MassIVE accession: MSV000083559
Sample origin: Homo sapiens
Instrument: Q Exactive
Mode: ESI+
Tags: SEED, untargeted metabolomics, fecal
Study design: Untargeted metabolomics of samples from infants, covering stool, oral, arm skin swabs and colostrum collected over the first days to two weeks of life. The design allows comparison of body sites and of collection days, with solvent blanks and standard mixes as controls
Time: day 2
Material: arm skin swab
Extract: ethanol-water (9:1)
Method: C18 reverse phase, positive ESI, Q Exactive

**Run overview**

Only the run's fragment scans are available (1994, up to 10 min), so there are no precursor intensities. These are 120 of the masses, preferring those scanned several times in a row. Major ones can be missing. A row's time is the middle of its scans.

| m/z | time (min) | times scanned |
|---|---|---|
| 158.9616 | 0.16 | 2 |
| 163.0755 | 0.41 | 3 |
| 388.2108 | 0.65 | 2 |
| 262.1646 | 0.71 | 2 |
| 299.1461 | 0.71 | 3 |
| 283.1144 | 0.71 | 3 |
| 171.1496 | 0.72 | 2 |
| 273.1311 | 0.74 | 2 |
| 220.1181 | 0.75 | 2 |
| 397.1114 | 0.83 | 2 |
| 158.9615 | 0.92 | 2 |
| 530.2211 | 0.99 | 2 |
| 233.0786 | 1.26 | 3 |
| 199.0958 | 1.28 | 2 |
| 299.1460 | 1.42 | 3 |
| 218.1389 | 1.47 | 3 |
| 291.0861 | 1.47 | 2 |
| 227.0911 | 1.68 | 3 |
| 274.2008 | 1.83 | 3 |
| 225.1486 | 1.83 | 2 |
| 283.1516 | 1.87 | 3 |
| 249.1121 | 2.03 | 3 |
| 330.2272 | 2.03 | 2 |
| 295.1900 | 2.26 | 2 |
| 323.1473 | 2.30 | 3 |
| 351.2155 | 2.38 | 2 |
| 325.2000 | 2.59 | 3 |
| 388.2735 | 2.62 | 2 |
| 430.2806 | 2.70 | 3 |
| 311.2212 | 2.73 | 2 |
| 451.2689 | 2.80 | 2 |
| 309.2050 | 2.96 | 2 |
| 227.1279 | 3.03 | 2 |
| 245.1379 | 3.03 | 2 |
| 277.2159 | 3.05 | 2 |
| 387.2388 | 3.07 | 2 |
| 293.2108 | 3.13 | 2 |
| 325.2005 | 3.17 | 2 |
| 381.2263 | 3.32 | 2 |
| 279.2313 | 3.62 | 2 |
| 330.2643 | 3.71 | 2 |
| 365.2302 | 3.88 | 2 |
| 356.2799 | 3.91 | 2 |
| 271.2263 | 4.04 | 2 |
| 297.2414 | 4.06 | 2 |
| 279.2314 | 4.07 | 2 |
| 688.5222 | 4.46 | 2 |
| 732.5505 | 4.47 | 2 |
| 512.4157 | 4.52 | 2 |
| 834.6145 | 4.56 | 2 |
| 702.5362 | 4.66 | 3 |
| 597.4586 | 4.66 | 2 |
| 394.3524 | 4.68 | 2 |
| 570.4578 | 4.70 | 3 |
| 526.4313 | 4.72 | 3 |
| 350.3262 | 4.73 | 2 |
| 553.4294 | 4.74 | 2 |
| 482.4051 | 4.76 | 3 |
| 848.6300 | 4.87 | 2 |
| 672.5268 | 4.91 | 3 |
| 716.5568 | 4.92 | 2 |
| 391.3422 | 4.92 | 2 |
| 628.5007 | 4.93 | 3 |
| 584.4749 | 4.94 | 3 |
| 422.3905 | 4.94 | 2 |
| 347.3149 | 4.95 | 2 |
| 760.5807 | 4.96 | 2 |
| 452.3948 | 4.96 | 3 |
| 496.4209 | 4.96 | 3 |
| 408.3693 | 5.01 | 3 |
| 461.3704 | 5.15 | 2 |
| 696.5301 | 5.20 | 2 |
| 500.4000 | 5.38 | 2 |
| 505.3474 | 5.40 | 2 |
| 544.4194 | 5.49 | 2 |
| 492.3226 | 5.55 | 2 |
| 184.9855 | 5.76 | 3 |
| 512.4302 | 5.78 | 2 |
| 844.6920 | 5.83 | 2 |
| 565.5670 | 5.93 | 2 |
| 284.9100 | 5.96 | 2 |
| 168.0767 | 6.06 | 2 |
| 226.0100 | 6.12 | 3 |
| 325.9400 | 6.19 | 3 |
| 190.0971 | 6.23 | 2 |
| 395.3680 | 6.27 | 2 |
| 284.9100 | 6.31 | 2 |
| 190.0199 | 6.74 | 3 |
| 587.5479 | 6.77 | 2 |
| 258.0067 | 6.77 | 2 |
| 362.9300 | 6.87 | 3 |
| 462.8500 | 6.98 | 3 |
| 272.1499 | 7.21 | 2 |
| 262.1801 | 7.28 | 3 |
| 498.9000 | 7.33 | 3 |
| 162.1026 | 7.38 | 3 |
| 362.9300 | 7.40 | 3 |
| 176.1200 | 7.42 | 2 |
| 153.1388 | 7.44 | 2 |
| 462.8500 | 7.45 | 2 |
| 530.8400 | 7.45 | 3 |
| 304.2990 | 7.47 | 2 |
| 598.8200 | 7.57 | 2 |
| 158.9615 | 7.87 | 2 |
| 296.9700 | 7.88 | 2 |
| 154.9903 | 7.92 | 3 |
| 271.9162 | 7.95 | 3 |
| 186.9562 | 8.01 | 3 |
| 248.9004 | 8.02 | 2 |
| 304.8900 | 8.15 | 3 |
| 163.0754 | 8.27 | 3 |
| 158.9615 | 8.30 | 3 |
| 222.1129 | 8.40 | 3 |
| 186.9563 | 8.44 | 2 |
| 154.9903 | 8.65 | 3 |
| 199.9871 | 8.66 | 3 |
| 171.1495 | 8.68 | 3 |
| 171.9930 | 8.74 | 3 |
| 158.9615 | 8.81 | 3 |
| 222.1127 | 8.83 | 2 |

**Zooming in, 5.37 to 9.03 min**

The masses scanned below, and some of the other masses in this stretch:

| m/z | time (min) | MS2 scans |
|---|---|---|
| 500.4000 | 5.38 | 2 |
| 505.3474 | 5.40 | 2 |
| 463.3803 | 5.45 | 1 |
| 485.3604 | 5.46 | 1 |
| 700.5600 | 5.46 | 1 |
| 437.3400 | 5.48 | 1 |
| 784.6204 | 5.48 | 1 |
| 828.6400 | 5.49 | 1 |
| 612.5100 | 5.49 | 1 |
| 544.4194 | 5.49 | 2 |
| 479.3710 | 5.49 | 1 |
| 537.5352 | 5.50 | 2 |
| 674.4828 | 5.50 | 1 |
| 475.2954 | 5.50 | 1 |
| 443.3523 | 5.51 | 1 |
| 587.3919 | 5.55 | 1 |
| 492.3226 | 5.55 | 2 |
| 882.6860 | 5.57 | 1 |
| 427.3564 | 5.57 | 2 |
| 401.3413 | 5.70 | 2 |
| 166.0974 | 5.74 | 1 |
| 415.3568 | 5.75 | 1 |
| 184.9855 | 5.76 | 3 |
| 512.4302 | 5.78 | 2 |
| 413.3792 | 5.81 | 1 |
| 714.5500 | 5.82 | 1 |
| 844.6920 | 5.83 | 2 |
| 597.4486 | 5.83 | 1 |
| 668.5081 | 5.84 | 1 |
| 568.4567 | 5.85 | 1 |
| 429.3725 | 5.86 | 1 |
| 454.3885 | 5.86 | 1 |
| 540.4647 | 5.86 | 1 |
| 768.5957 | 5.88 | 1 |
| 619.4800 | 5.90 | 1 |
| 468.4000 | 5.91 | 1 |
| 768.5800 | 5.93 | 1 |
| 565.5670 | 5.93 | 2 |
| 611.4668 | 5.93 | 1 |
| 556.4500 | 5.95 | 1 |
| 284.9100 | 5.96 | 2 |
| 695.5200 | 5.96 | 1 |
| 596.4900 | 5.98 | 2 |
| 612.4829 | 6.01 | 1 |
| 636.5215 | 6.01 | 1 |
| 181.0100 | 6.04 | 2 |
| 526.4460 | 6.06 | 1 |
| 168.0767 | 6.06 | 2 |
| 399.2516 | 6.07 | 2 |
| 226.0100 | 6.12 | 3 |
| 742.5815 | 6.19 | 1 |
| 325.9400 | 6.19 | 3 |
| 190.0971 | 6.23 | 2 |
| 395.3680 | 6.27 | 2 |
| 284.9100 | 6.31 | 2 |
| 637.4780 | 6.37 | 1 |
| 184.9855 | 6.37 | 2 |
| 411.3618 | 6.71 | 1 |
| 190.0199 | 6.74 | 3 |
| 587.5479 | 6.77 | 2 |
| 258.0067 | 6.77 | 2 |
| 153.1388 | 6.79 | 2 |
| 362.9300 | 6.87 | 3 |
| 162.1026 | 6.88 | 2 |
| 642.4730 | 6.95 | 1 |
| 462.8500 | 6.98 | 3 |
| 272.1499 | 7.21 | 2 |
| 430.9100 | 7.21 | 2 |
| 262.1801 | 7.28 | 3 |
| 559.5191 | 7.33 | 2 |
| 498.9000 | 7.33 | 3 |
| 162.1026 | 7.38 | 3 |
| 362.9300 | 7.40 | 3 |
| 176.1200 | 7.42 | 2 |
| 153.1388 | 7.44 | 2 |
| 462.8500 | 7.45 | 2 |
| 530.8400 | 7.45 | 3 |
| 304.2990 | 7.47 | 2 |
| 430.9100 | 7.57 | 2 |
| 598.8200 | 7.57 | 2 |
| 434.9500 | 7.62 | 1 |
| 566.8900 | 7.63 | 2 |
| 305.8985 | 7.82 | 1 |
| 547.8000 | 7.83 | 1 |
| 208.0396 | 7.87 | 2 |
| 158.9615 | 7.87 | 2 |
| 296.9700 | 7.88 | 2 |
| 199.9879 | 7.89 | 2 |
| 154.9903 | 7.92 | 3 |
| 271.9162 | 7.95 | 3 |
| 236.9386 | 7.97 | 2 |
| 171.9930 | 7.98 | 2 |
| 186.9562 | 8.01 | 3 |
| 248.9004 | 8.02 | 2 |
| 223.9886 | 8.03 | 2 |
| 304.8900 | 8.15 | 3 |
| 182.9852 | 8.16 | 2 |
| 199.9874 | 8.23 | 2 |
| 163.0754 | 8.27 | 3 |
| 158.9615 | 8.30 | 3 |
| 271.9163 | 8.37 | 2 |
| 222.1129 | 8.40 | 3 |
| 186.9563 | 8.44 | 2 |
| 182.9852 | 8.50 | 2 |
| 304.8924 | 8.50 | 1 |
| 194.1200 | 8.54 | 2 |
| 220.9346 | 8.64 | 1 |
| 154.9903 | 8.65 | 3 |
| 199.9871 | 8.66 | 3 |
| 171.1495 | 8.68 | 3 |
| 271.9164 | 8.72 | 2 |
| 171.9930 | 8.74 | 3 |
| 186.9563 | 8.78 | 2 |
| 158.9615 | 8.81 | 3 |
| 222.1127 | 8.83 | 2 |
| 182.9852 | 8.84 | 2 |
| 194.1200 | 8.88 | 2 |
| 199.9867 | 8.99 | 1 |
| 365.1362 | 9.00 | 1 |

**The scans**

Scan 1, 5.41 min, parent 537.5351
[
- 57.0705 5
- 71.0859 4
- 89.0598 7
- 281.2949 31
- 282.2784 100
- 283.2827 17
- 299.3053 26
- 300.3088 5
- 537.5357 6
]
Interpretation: Tentatively N-[2-(hexadecanoylamino)ethyl]hexadecanamide, CCCCCCCCCCCCCCCC(=O)NCCNC(=O)CCCCCCCCCCCCCCC or a related isomer (C34H68N2O2, [M+H]+). Likely class: Fatty Acyls.
Annotated peaks: 537.5357 precursor; 299.3053 C18H39N2O+; 282.2784 C18H36NO+; 281.2949 C18H37N2+; 71.0859 C5H11+; 57.0705 C4H9+

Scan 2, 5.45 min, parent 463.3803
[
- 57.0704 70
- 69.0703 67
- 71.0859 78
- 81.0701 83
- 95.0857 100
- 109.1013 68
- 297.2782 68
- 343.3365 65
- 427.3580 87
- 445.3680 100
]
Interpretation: Ion C29H51O4+, likely [M+H]+ of C29H50O4; structure open.
Annotated peaks: 445.3680 C29H49O3+ (H2O lost); 427.3580 C29H47O2+ (2 H2O lost); 343.3365 C25H43+; 297.2782 C19H37O2+; 109.1013 C8H13+; 95.0857 C7H11+; 81.0701 C6H9+; 71.0859 C5H11+; 69.0703 C5H9+; 57.0704 C4H9+
Ranked candidates for C29H50O4 [M+H]+: 0.29 CCC(CCC(C)C1CCC2C3COC(=O)C4CC(O)C(O)CC4(C)C3CCC12C)C(C)C; 0.71 none of these

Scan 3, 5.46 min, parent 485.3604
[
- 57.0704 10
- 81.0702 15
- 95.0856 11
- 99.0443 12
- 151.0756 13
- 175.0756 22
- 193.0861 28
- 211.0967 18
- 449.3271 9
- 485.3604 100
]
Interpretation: Elutes with scan 2, and the two masses fit one molecule, C29H50O4, as [M+H]+ there and [M+Na]+ here. Going by this scan only: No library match. Tentative formulas, best first: C31H49O4+, score 0.27. Low-mass fragments fit 95.0856 C7H11+, 81.0702 C6H9+, 57.0704 C4H9+.

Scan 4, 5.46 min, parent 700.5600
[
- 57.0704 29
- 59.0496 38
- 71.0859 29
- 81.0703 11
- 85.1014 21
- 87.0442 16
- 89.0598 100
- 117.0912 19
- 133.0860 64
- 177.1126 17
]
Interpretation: Tentatively CCCCCCCCCCCCCCCCOCCOCCOCCOCCOCCOCCOCCOCCOCCOCCO or a related isomer (C36H74O11, [M+NH4]+). Likely class: Organooxygen compounds.
Annotated peaks: 177.1126 C8H17O4+; 133.0860 C6H13O3+; 117.0912 C6H13O2+; 89.0598 C4H9O2+; 87.0442 C4H7O2+; 85.1014 C6H13+; 81.0703 C6H9+; 71.0859 C5H11+; 59.0496 C3H7O+; 57.0704 C4H9+
Ranked candidates for C36H74O11 [M+NH4]+: 0.40 CCCCCCCCCCCCCCCCOCCOCCOCCOCCOCCOCCOCCOCCOCCOCCO; 0.60 none of these

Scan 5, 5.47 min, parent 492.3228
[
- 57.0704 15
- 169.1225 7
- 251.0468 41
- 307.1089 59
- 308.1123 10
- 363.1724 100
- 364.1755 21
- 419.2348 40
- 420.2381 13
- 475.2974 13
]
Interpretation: [M+NH4]+ of C28H43O4P; best candidate, uncertain: bis(2,4-ditert-butylphenyl) hydrogen phosphate, CC(C)(C)c1ccc(OP(=O)(O)Oc2ccc(C(C)(C)C)cc2C(C)(C)C)c(C(C)(C)C)c1. Likely class: Organic phosphoric acids and derivatives.
Annotated peaks: 475.2974 C28H44O4P+ (NH3 lost); 419.2348 C24H36O4P+ (C4H11N lost); 363.1724 C20H28O4P+; 307.1089 C16H20O4P+; 251.0468 C12H12O4P+; 57.0704 C4H9+
Ranked candidates for C28H43O4P [M+NH4]+: 0.62 bis(2,4-ditert-butylphenyl) hydrogen phosphate, CC(C)(C)c1ccc(OP(=O)(O)Oc2ccc(C(C)(C)C)cc2C(C)(C)C)c(C(C)(C)C)c1; 0.04 bis(2,6-ditert-butylphenyl) hydrogen phosphate, CC(C)(C)c1cccc(C(C)(C)C)c1OP(=O)(O)Oc1c(C(C)(C)C)cccc1C(C)(C)C; 0.03 bis(3,5-ditert-butylphenyl) hydrogen phosphate, CC(C)(C)c1cc(OP(=O)(O)Oc2cc(C(C)(C)C)cc(C(C)(C)C)c2)cc(C(C)(C)C)c1; 0.31 none of these

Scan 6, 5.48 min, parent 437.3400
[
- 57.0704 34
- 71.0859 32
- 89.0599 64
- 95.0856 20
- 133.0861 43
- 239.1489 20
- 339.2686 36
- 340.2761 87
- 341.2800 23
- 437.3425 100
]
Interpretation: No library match. No confident formula. Low-mass fragments fit 95.0856 C7H11+, 89.0599 C4H9O2+, 71.0859 C5H11+, 57.0704 C4H9+.

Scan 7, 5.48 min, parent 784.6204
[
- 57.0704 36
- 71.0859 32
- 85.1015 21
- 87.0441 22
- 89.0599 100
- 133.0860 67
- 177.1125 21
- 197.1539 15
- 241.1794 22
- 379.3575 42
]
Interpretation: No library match. No confident formula. Low-mass fragments fit 89.0599 C4H9O2+, 87.0441 C4H7O2+, 85.1015 C6H13+, 71.0859 C5H11+, 57.0704 C4H9+.

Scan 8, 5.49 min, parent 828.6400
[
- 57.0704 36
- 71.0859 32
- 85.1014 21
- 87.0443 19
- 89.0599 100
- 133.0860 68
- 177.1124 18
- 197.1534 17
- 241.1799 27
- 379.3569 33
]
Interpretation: Ion C43H90NO13+, likely [M+NH4]+ of C43H86O13; structure open.
Annotated peaks: 379.3569 C25H47O2+; 241.1799 C14H25O3+; 197.1534 C12H21O2+; 177.1124 C8H17O4+; 133.0860 C6H13O3+; 89.0599 C4H9O2+; 87.0443 C4H7O2+; 85.1014 C6H13+; 71.0859 C5H11+; 57.0704 C4H9+

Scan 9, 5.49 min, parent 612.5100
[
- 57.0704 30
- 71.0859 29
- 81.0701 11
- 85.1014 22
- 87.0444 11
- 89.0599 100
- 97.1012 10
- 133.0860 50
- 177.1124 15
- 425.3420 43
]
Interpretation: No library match. No confident formula. Low-mass fragments fit 97.1012 C7H13+, 89.0599 C4H9O2+, 87.0444 C4H7O2+, 85.1014 C6H13+, 81.0701 C6H9+, 71.0859 C5H11+, 57.0704 C4H9+.

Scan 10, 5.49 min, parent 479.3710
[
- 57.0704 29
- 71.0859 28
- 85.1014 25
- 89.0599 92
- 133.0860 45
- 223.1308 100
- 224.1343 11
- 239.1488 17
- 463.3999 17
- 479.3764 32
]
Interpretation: Best ion formula, uncertain: C27H52NaO5+.
Annotated peaks: 479.3764 precursor; 223.1308 C11H20NaO3+; 85.1014 C6H13+; 71.0859 C5H11+; 57.0704 C4H9+

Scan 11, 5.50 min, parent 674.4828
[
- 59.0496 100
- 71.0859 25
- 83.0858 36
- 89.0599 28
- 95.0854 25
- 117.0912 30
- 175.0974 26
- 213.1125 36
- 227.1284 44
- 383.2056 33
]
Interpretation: Best ion formula, uncertain: C36H68NO10+.
Annotated peaks: 227.1284 C12H19O4+; 213.1125 C11H17O4+; 175.0974 C8H15O4+; 117.0912 C6H13O2+; 95.0854 C7H11+; 83.0858 C6H11+; 71.0859 C5H11+; 59.0496 C3H7O+

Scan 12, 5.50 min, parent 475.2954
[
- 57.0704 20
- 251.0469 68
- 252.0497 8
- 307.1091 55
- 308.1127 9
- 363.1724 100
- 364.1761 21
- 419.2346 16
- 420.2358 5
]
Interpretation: Appears at about the same time as scan 5, and together they fit one molecule, C28H43O4P, as [M+NH4]+ there and [M+H]+ here. That would make the ion C28H44O4P+.
Annotated peaks: 419.2346 C24H36O4P+ (C4H8 lost); 363.1724 C20H28O4P+; 307.1091 C16H20O4P+; 251.0469 C12H12O4P+; 57.0704 C4H9+

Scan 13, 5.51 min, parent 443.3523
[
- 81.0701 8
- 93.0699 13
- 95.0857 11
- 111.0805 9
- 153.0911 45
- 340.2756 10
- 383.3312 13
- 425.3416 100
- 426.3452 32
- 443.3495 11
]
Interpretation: Ion C29H47O3+, likely [M+H]+ of C29H46O3; structure open.
Annotated peaks: 443.3495 precursor; 425.3416 C29H45O2+ (H2O lost); 383.3312 C27H43O+ (C2H4O2 lost); 340.2756 C24H36O+•; 153.0911 C9H13O2+; 111.0805 C7H11O+; 95.0857 C7H11+; 93.0699 C7H9+; 81.0701 C6H9+
Ranked candidates for C29H46O3 [M+H]+: 0.24 7-Oxocholesteryl acetate, CC(=O)OC1CCC2(C)C(=CC(=O)C3C2CCC2(C)C(C(C)CCCC(C)C)CCC32)C1; 0.04 CC(=O)C1(O)CCC2(C)C(=CC(=O)C3C2CCC2(C)C(C(C)CCCC(C)C)CCC32)C1; 0.72 none of these

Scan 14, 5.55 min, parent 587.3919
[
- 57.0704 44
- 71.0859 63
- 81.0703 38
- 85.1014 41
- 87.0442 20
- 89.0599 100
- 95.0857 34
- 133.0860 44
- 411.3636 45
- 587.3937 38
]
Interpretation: Best ion formula, uncertain: C30H60KO8+. This ion alone may not settle the call.
Annotated peaks: 587.3937 precursor; 411.3636 C29H47O+; 95.0857 C7H11+; 87.0442 C4H7O2+; 85.1014 C6H13+; 81.0703 C6H9+; 71.0859 C5H11+; 57.0704 C4H9+

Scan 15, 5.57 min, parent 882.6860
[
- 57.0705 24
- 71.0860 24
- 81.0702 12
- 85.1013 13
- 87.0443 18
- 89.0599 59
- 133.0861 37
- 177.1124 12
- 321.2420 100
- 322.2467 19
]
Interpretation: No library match. No confident formula. Low-mass fragments fit 89.0599 C4H9O2+, 87.0443 C4H7O2+, 85.1013 C6H13+, 81.0702 C6H9+, 71.0860 C5H11+, 57.0705 C4H9+.

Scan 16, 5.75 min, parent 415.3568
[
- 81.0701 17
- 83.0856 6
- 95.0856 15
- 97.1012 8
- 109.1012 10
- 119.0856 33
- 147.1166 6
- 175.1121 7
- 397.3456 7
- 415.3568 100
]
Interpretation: Ion C28H47O2+, likely [M+H]+ of C28H46O2; structure open. Likely class: Steroids and steroid derivatives.
Annotated peaks: 415.3568 precursor; 397.3456 C28H45O+ (H2O lost); 175.1121 C12H15O+; 147.1166 C11H15+; 119.0856 C9H11+; 109.1012 C8H13+; 97.1012 C7H13+; 95.0856 C7H11+; 83.0856 C6H11+; 81.0701 C6H9+
Ranked candidates for C28H46O2 [M+H]+: 0.12 7-Ketocampesterol, CC(C)C(C)CCC(C)C1CCC2C3C(=O)C=C4CC(O)CCC4(C)C3CCC12C; 0.10 CC(C)C(C)CCC(C)C1CCC2C3C(C=O)=C4CC(O)CCC4(C)C3CCC12C; 0.04 5a-Campestan-3,6-dion, CC(C)C(C)CCC(C)C1CCC2C3CC(=O)C4CC(=O)CCC4(C)C3CCC12C; 0.04 CCC(CCCC1CCC2C3C(=O)C=C4CC(O)CCC4(C)C3CCC12C)C(C)C; 0.03 CC(CCCC(C)(C)C)C1CCC2C3C(=O)C=C4CC(O)CCC4(C)C3CCC12C; 0.67 none of these

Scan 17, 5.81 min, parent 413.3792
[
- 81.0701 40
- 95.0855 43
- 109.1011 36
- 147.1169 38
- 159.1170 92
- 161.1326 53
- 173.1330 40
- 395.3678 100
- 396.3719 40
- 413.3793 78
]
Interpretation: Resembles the [M+H-H2O]+ spectrum of 7alpha-Hydroxycholesterol (CC(C)CCCC(C)C1CCC2C3C(O)C=C4CC(O)CCC4(C)C3CCC12C, m/z 385.3465); the precursor differs by +C2H4. 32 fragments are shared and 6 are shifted. That gives C29H49O+.
Annotated peaks: 413.3793 precursor; 395.3678 C29H47+ (H2O lost); 173.1330 C13H17+; 161.1326 C12H17+; 159.1170 C12H15+; 147.1169 C11H15+; 109.1011 C8H13+; 95.0855 C7H11+; 81.0701 C6H9+

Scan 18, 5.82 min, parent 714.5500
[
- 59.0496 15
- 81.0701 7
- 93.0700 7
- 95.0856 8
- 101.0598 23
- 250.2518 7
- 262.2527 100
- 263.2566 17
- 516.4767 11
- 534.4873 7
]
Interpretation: A weak lead: HexCer 34:2;O3, C40H75NO9, [M+H]+.
Annotated peaks: 534.4873 C34H64NO3+; 516.4767 C34H62NO2+; 262.2527 C18H32N+; 250.2518 C17H32N+; 101.0598 C5H9O2+; 95.0856 C7H11+; 93.0700 C7H9+; 81.0701 C6H9+; 59.0496 C3H7O+

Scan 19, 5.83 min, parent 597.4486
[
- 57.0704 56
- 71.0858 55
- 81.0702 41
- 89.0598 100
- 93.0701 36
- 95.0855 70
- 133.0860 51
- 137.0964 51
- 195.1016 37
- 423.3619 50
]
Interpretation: Best ion formula, uncertain: C36H62NaO5+. This ion alone may not settle the call.
Annotated peaks: 195.1016 C11H15O3+; 137.0964 C9H13O+; 95.0855 C7H11+; 93.0701 C7H9+; 81.0702 C6H9+; 71.0858 C5H11+; 57.0704 C4H9+

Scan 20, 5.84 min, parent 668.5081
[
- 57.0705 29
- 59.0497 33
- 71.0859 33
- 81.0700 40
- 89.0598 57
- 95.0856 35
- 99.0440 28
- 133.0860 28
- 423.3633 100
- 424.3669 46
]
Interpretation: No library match. No confident formula. Low-mass fragments fit 95.0856 C7H11+, 89.0598 C4H9O2+, 81.0700 C6H9+, 71.0859 C5H11+, 59.0497 C3H7O+, 57.0705 C4H9+.

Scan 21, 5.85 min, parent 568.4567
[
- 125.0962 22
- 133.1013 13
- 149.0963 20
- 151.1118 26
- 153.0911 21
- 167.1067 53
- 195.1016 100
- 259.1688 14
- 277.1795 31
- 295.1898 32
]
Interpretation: Ion C33H62NO6+, likely [M+NH4]+ of C33H58O6; structure open.
Annotated peaks: 295.1898 C17H27O4+; 277.1795 C17H25O3+; 259.1688 C17H23O2+; 195.1016 C11H15O3+; 167.1067 C10H15O2+; 153.0911 C9H13O2+; 151.1118 C10H15O+; 149.0963 C10H13O+; 133.1013 C10H13+; 125.0962 C8H13O+

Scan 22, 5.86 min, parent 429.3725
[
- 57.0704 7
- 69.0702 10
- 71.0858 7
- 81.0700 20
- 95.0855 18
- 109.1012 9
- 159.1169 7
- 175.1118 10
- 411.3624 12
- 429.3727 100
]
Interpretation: Tentatively CCC(CCC(C)C1CCC2C3C(=O)C=C4CC(O)CCC4(C)C3CCC12C)C(C)C or a related isomer (C29H48O2, [M+H]+). Likely class: Steroids and steroid derivatives.
Annotated peaks: 429.3727 precursor; 411.3624 C29H47O+ (H2O lost); 175.1118 C12H15O+; 159.1169 C12H15+; 109.1012 C8H13+; 95.0855 C7H11+; 81.0700 C6H9+; 71.0858 C5H11+; 69.0702 C5H9+; 57.0704 C4H9+
Ranked candidates for C29H48O2 [M+H]+: 0.24 CCC(CCC(C)C1CCC2C3C(=O)C=C4CC(O)CCC4(C)C3CCC12C)C(C)C; 0.10 6alpha-hydroxystigmast-4-en-3-one, CCC(CCC(C)C1CCC2C3CC(O)C4=CC(=O)CCC4(C)C3CCC12C)C(C)C; 0.05 CCC(CCC(C)C1CCC2C3C(C=O)=C4CC(O)CCC4(C)C3CCC12C)C(C)C; 0.61 none of these

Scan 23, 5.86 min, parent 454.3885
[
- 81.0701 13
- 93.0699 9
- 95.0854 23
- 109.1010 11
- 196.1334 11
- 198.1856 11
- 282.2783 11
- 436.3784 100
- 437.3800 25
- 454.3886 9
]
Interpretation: Ion formula C27H52NO4+; adduct and structure open.
Annotated peaks: 454.3886 precursor; 436.3784 C27H50NO3+ (H2O lost); 282.2783 C18H36NO+; 198.1856 C12H24NO+; 196.1334 C11H18NO2+; 109.1010 C8H13+; 95.0854 C7H11+; 93.0699 C7H9+; 81.0701 C6H9+

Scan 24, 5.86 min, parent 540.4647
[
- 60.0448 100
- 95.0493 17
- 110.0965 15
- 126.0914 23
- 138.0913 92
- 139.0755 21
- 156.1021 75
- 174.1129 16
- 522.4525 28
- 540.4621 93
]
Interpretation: Best ion formula, uncertain: C32H62NO5+. This ion alone may not settle the call.
Annotated peaks: 540.4621 precursor; 522.4525 C32H60NO4+ (H2O lost); 174.1129 C8H16NO3+; 156.1021 C8H14NO2+; 139.0755 C8H11O2+; 95.0493 C6H7O+

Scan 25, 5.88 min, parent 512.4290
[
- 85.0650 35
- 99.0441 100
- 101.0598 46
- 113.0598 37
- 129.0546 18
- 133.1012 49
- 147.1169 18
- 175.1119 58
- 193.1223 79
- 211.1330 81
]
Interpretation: Ion C30H58NO5+, likely [M+NH4]+ of C30H54O5; structure open.
Annotated peaks: 211.1330 C12H19O3+; 193.1223 C12H17O2+; 175.1119 C12H15O+; 147.1169 C11H15+; 133.1012 C10H13+; 129.0546 C6H9O3+; 113.0598 C6H9O2+; 101.0598 C5H9O2+; 99.0441 C5H7O2+; 85.0650 C5H9O+

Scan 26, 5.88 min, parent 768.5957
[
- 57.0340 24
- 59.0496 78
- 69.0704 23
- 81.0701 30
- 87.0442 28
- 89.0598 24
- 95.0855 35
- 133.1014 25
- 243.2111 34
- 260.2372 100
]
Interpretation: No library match. No confident formula. Low-mass fragments fit 133.1014 C10H13+, 95.0855 C7H11+, 89.0598 C4H9O2+, 87.0442 C4H7O2+, 81.0701 C6H9+, 69.0704 C5H9+, 59.0496 C3H7O+, 57.0340 C3H5O+.

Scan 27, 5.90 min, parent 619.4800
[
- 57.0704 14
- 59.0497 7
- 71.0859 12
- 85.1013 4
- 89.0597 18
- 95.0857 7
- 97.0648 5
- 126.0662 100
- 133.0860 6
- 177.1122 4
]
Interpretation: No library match. Tentative formulas, best first: C35H63N4O5+, score 0.08. Low-mass fragments fit 95.0857 C7H11+, 89.0597 C4H9O2+, 71.0859 C5H11+, 59.0497 C3H7O+, 57.0704 C4H9+.

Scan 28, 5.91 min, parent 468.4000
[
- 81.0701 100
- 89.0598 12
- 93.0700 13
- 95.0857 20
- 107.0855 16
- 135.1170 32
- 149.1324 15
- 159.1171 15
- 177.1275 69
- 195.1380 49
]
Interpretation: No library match. No confident formula. Low-mass fragments fit 159.1171 C12H15+, 149.1324 C11H17+, 135.1170 C10H15+, 107.0855 C8H11+, 95.0857 C7H11+, 93.0700 C7H9+, 89.0598 C4H9O2+, 81.0701 C6H9+.

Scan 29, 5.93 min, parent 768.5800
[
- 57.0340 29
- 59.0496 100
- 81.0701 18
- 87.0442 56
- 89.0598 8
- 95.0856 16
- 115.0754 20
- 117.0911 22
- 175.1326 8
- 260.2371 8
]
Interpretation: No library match. No confident formula. Low-mass fragments fit 95.0856 C7H11+, 89.0598 C4H9O2+, 87.0442 C4H7O2+, 81.0701 C6H9+, 59.0496 C3H7O+, 57.0340 C3H5O+.

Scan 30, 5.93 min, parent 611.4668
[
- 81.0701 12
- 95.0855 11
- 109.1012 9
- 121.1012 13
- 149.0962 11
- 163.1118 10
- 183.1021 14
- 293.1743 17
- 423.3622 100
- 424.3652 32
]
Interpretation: Best ion formula, uncertain: C39H63O5+. The call may need more than this one scan.
Annotated peaks: 423.3622 C30H47O+; 293.1743 C17H25O4+; 183.1021 C10H15O3+; 163.1118 C11H15O+; 149.0962 C10H13O+; 121.1012 C9H13+; 109.1012 C8H13+; 95.0855 C7H11+; 81.0701 C6H9+

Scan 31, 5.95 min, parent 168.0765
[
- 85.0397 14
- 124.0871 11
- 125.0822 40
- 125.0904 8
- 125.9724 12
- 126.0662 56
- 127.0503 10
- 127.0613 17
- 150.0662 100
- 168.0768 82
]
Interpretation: Ion C7H10N3O2+, likely [M+H]+ of C7H9N3O2; structure open.
Annotated peaks: 168.0768 precursor; 150.0662 C7H8N3O+ (H2O lost); 127.0503 C5H7N2O2+ (C2H3N lost); 126.0662 C5H8N3O+ (C2H2O lost); 124.0871 C6H10N3+ (CO2 lost); 85.0397 C3H5N2O+ (C4H5NO lost)

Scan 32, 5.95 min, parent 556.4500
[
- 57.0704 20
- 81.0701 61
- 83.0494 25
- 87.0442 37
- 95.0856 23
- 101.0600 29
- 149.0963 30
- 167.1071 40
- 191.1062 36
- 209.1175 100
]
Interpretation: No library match. Tentative formulas, best first: C32H63NO4P+, score 0.09. Low-mass fragments fit 95.0856 C7H11+, 87.0442 C4H7O2+, 83.0494 C5H7O+, 81.0701 C6H9+, 57.0704 C4H9+.

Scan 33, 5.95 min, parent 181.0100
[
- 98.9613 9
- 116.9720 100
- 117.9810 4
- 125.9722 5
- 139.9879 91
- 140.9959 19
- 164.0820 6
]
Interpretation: Reads as inorganic or metal-containing ion. A better scan would help confirm this.

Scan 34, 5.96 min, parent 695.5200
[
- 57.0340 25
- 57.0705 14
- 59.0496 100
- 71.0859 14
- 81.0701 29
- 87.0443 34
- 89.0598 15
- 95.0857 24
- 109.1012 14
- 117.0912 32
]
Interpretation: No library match. Tentative formulas, best first: C39H71N2O8+, score 0.12. Low-mass fragments fit 109.1012 C8H13+, 95.0857 C7H11+, 89.0598 C4H9O2+, 87.0443 C4H7O2+, 81.0701 C6H9+, 71.0859 C5H11+, 59.0496 C3H7O+, 57.0705 C4H9+, 57.0340 C3H5O+.

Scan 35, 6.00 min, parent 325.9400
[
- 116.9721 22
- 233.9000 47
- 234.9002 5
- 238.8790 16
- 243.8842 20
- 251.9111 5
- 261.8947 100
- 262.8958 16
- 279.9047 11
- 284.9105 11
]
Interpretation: Reads as inorganic or metal-containing ion.

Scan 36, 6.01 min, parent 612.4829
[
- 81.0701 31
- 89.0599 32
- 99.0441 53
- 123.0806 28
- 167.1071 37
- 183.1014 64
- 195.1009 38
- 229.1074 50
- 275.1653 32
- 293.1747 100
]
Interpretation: Ion C35H66NO7+, likely [M+NH4]+ of C35H62O7; structure open. A better scan would help confirm this.
Annotated peaks: 293.1747 C17H25O4+; 275.1653 C17H23O3+; 229.1074 C11H17O5+; 195.1009 C11H15O3+; 183.1014 C10H15O3+; 167.1071 C10H15O2+; 123.0806 C8H11O+; 99.0441 C5H7O2+; 81.0701 C6H9+

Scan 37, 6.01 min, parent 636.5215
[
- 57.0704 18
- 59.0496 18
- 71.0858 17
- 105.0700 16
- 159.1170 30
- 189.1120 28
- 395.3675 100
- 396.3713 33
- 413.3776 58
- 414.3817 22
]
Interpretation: Best ion formula, uncertain: C38H70NO6+.
Annotated peaks: 413.3776 C29H49O+; 189.1120 C9H17O4+; 159.1170 C12H15+; 105.0700 C8H9+; 71.0858 C5H11+; 59.0496 C3H7O+; 57.0704 C4H9+

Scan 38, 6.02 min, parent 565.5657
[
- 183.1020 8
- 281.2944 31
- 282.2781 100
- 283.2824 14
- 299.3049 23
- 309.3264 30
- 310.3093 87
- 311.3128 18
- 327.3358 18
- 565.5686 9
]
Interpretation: [M+H]+ of C36H72N2O2; probably N-[2-(hexadecanoylamino)ethyl]octadecanamide, CCCCCCCCCCCCCCCCCC(=O)NCCNC(=O)CCCCCCCCCCCCCCC or a near isomer. Likely class: Fatty Acyls.
Annotated peaks: 565.5686 precursor; 327.3358 C20H43N2O+; 310.3093 C20H40NO+; 309.3264 C20H41N2+; 299.3049 C18H39N2O+; 282.2781 C18H36NO+; 281.2944 C18H37N2+

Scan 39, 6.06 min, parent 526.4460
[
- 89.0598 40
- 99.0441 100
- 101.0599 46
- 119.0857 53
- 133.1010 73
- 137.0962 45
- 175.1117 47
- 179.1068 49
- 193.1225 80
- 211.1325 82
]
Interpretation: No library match. No confident formula. Low-mass fragments fit 133.1010 C10H13+, 119.0857 C9H11+, 89.0598 C4H9O2+.

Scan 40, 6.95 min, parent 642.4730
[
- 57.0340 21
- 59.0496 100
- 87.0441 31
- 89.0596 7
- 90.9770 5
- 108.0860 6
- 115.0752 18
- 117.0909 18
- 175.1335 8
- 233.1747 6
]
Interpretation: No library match. Tentative formulas, best first: C39H64NO6+, score 0.50. Assuming C39H64NO6+: fragments: 233.1747 C12H25O4+, 175.1335 C9H19O3+, 117.0909 C6H13O2+, 115.0752 C6H11O2+, 87.0441 C4H7O2+, 59.0496 C3H7O+, 57.0340 C3H5O+.

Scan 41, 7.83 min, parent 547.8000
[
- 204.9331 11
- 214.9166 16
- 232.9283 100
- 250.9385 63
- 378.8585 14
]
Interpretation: Reads as inorganic or metal-containing ion.

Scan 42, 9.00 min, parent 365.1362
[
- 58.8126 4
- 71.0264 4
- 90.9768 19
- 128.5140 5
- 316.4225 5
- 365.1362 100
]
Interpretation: Ion formula C20H22NaO5+; adduct and structure open. This ion alone may not settle the call.

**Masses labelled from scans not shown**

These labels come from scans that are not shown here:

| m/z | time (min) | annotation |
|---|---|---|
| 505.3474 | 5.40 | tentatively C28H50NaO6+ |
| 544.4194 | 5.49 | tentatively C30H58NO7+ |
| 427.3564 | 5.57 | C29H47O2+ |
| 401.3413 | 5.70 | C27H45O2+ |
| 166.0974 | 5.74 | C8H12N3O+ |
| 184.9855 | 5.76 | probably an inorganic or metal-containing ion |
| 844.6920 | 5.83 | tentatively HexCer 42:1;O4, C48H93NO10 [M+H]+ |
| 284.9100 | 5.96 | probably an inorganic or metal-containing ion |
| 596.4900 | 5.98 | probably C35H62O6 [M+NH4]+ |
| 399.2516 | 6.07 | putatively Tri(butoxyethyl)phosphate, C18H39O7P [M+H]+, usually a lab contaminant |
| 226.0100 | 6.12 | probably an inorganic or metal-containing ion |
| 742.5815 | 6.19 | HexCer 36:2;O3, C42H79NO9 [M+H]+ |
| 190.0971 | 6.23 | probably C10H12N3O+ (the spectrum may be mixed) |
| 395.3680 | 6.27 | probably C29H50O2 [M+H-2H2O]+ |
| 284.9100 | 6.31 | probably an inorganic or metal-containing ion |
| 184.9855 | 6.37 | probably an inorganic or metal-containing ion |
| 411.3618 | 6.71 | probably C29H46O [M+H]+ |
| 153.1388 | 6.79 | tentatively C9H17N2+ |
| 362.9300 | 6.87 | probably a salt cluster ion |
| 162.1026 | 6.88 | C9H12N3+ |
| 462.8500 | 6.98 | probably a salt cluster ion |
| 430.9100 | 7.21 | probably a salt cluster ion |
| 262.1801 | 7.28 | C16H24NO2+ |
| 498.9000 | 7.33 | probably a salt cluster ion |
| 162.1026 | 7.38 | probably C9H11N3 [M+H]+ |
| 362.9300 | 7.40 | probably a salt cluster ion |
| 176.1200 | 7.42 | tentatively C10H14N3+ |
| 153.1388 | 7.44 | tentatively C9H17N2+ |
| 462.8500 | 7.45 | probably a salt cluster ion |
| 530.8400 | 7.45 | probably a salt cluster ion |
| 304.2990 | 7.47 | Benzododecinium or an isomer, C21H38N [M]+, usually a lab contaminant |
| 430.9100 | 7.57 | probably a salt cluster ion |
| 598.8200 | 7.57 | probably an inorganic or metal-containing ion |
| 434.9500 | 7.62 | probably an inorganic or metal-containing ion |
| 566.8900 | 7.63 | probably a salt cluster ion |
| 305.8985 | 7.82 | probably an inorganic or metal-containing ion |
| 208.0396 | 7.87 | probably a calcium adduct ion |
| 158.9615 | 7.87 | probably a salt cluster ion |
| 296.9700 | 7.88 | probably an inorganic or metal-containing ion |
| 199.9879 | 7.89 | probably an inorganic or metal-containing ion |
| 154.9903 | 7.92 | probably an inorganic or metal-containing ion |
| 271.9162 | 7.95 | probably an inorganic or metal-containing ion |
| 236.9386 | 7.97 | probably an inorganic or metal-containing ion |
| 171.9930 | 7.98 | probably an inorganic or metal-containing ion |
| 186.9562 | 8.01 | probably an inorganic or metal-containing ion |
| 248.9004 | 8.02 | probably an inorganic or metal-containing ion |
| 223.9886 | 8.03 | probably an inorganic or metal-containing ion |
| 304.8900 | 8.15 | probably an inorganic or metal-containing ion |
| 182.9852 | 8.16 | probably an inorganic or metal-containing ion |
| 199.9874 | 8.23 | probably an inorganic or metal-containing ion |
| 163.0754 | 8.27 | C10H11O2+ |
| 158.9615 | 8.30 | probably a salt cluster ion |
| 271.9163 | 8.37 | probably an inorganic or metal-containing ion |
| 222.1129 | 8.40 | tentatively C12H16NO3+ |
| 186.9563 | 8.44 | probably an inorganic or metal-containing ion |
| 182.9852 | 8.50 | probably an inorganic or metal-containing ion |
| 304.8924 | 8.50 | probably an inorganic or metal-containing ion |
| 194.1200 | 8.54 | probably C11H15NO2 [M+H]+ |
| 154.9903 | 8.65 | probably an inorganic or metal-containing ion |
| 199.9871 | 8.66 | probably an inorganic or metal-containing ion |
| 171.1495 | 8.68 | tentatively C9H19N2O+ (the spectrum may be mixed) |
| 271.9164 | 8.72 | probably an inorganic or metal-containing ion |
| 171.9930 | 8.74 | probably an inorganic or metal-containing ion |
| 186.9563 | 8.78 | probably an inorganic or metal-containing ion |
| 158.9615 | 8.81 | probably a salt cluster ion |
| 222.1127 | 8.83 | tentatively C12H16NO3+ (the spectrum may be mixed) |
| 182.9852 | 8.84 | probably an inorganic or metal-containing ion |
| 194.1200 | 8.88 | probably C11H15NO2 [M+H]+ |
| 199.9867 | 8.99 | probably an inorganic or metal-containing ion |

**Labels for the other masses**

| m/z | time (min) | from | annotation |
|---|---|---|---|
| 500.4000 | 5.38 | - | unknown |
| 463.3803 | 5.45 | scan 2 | probably C29H50O4 [M+H]+ |
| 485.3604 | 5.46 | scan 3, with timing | probably [M+Na]+ of the molecule that gives 463.3803 (C29H50O4) |
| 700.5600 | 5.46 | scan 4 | tentatively CCCCCCCCCCCCCCCCOCCOCCOCCOCCOCCOCCOCCOCCOCCOCCO or an isomer, C36H74O11 [M+NH4]+, usually a lab contaminant |
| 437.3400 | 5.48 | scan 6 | unknown |
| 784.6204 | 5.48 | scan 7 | unknown |
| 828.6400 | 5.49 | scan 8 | probably C43H86O13 [M+NH4]+ |
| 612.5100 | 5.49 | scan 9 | unknown |
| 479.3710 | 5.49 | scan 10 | tentatively C27H52NaO5+ |
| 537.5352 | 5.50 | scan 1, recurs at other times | tentatively N-[2-(hexadecanoylamino)ethyl]hexadecanamide or an isomer, C34H68N2O2 [M+H]+, usually a lab contaminant (perhaps background, or a peak's tail) |
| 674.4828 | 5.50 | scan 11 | tentatively C36H68NO10+ |
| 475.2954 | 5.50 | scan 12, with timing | probably [M+H]+ of the molecule that gives 492.3226 (C28H43O4P), usually a lab contaminant |
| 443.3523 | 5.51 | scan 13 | probably C29H46O3 [M+H]+ |
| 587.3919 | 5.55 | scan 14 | tentatively C30H60KO8+ |
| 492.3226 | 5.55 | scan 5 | tentatively bis(2,4-ditert-butylphenyl) hydrogen phosphate, C28H43O4P [M+NH4]+, usually a lab contaminant |
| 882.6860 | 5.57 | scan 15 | unknown |
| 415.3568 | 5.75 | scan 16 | probably C28H46O2 [M+H]+ |
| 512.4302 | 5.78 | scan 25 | probably C30H54O5 [M+NH4]+ |
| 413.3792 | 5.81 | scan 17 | C29H49O+ |
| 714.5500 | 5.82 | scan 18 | tentatively HexCer 34:2;O3, C40H75NO9 [M+H]+ |
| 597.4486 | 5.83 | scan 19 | tentatively C36H62NaO5+ |
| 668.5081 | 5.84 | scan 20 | unknown |
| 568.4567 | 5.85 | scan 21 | probably C33H58O6 [M+NH4]+ |
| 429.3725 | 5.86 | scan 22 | tentatively CCC(CCC(C)C1CCC2C3C(=O)C=C4CC(O)CCC4(C)C3CCC12C)C(C)C or an isomer, C29H48O2 [M+H]+ |
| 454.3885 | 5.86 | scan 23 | C27H52NO4+ |
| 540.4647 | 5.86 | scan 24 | tentatively C32H62NO5+ |
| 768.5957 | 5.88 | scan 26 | unknown |
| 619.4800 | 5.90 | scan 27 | unknown |
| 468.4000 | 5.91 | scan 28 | unknown |
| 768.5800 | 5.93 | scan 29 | unknown |
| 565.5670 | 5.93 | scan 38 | likely N-[2-(hexadecanoylamino)ethyl]octadecanamide or an isomer, C36H72N2O2 [M+H]+, usually a lab contaminant |
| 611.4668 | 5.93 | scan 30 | tentatively C39H63O5+ |
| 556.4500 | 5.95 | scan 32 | unknown |
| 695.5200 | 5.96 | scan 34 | unknown |
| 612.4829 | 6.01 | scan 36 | probably C35H62O7 [M+NH4]+ |
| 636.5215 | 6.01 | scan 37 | tentatively C38H70NO6+ |
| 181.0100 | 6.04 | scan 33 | probably an inorganic or metal-containing ion |
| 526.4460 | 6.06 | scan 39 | unknown |
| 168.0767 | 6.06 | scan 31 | probably C7H9N3O2 [M+H]+ |
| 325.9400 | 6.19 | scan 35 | probably an inorganic or metal-containing ion |
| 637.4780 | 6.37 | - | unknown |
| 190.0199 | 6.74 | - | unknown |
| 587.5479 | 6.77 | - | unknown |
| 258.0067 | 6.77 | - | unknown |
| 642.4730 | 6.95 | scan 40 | unknown |
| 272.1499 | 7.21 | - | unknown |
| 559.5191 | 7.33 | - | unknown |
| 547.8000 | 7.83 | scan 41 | probably an inorganic or metal-containing ion |
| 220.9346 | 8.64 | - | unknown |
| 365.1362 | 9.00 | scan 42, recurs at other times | probably C20H22NaO5+ (perhaps background, or a peak's tail) |

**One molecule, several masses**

- At 5.45 min, 2 masses probably come from one molecule, C29H50O4: 463.3803 [M+H]+ and 485.3604 [M+Na]+.
- At 5.55 min, 2 masses probably come from one molecule, tentatively bis(2,4-ditert-butylphenyl) hydrogen phosphate (C28H43O4P), usually a lab contaminant: 492.3226 [M+NH4]+ and 475.2954 [M+H]+.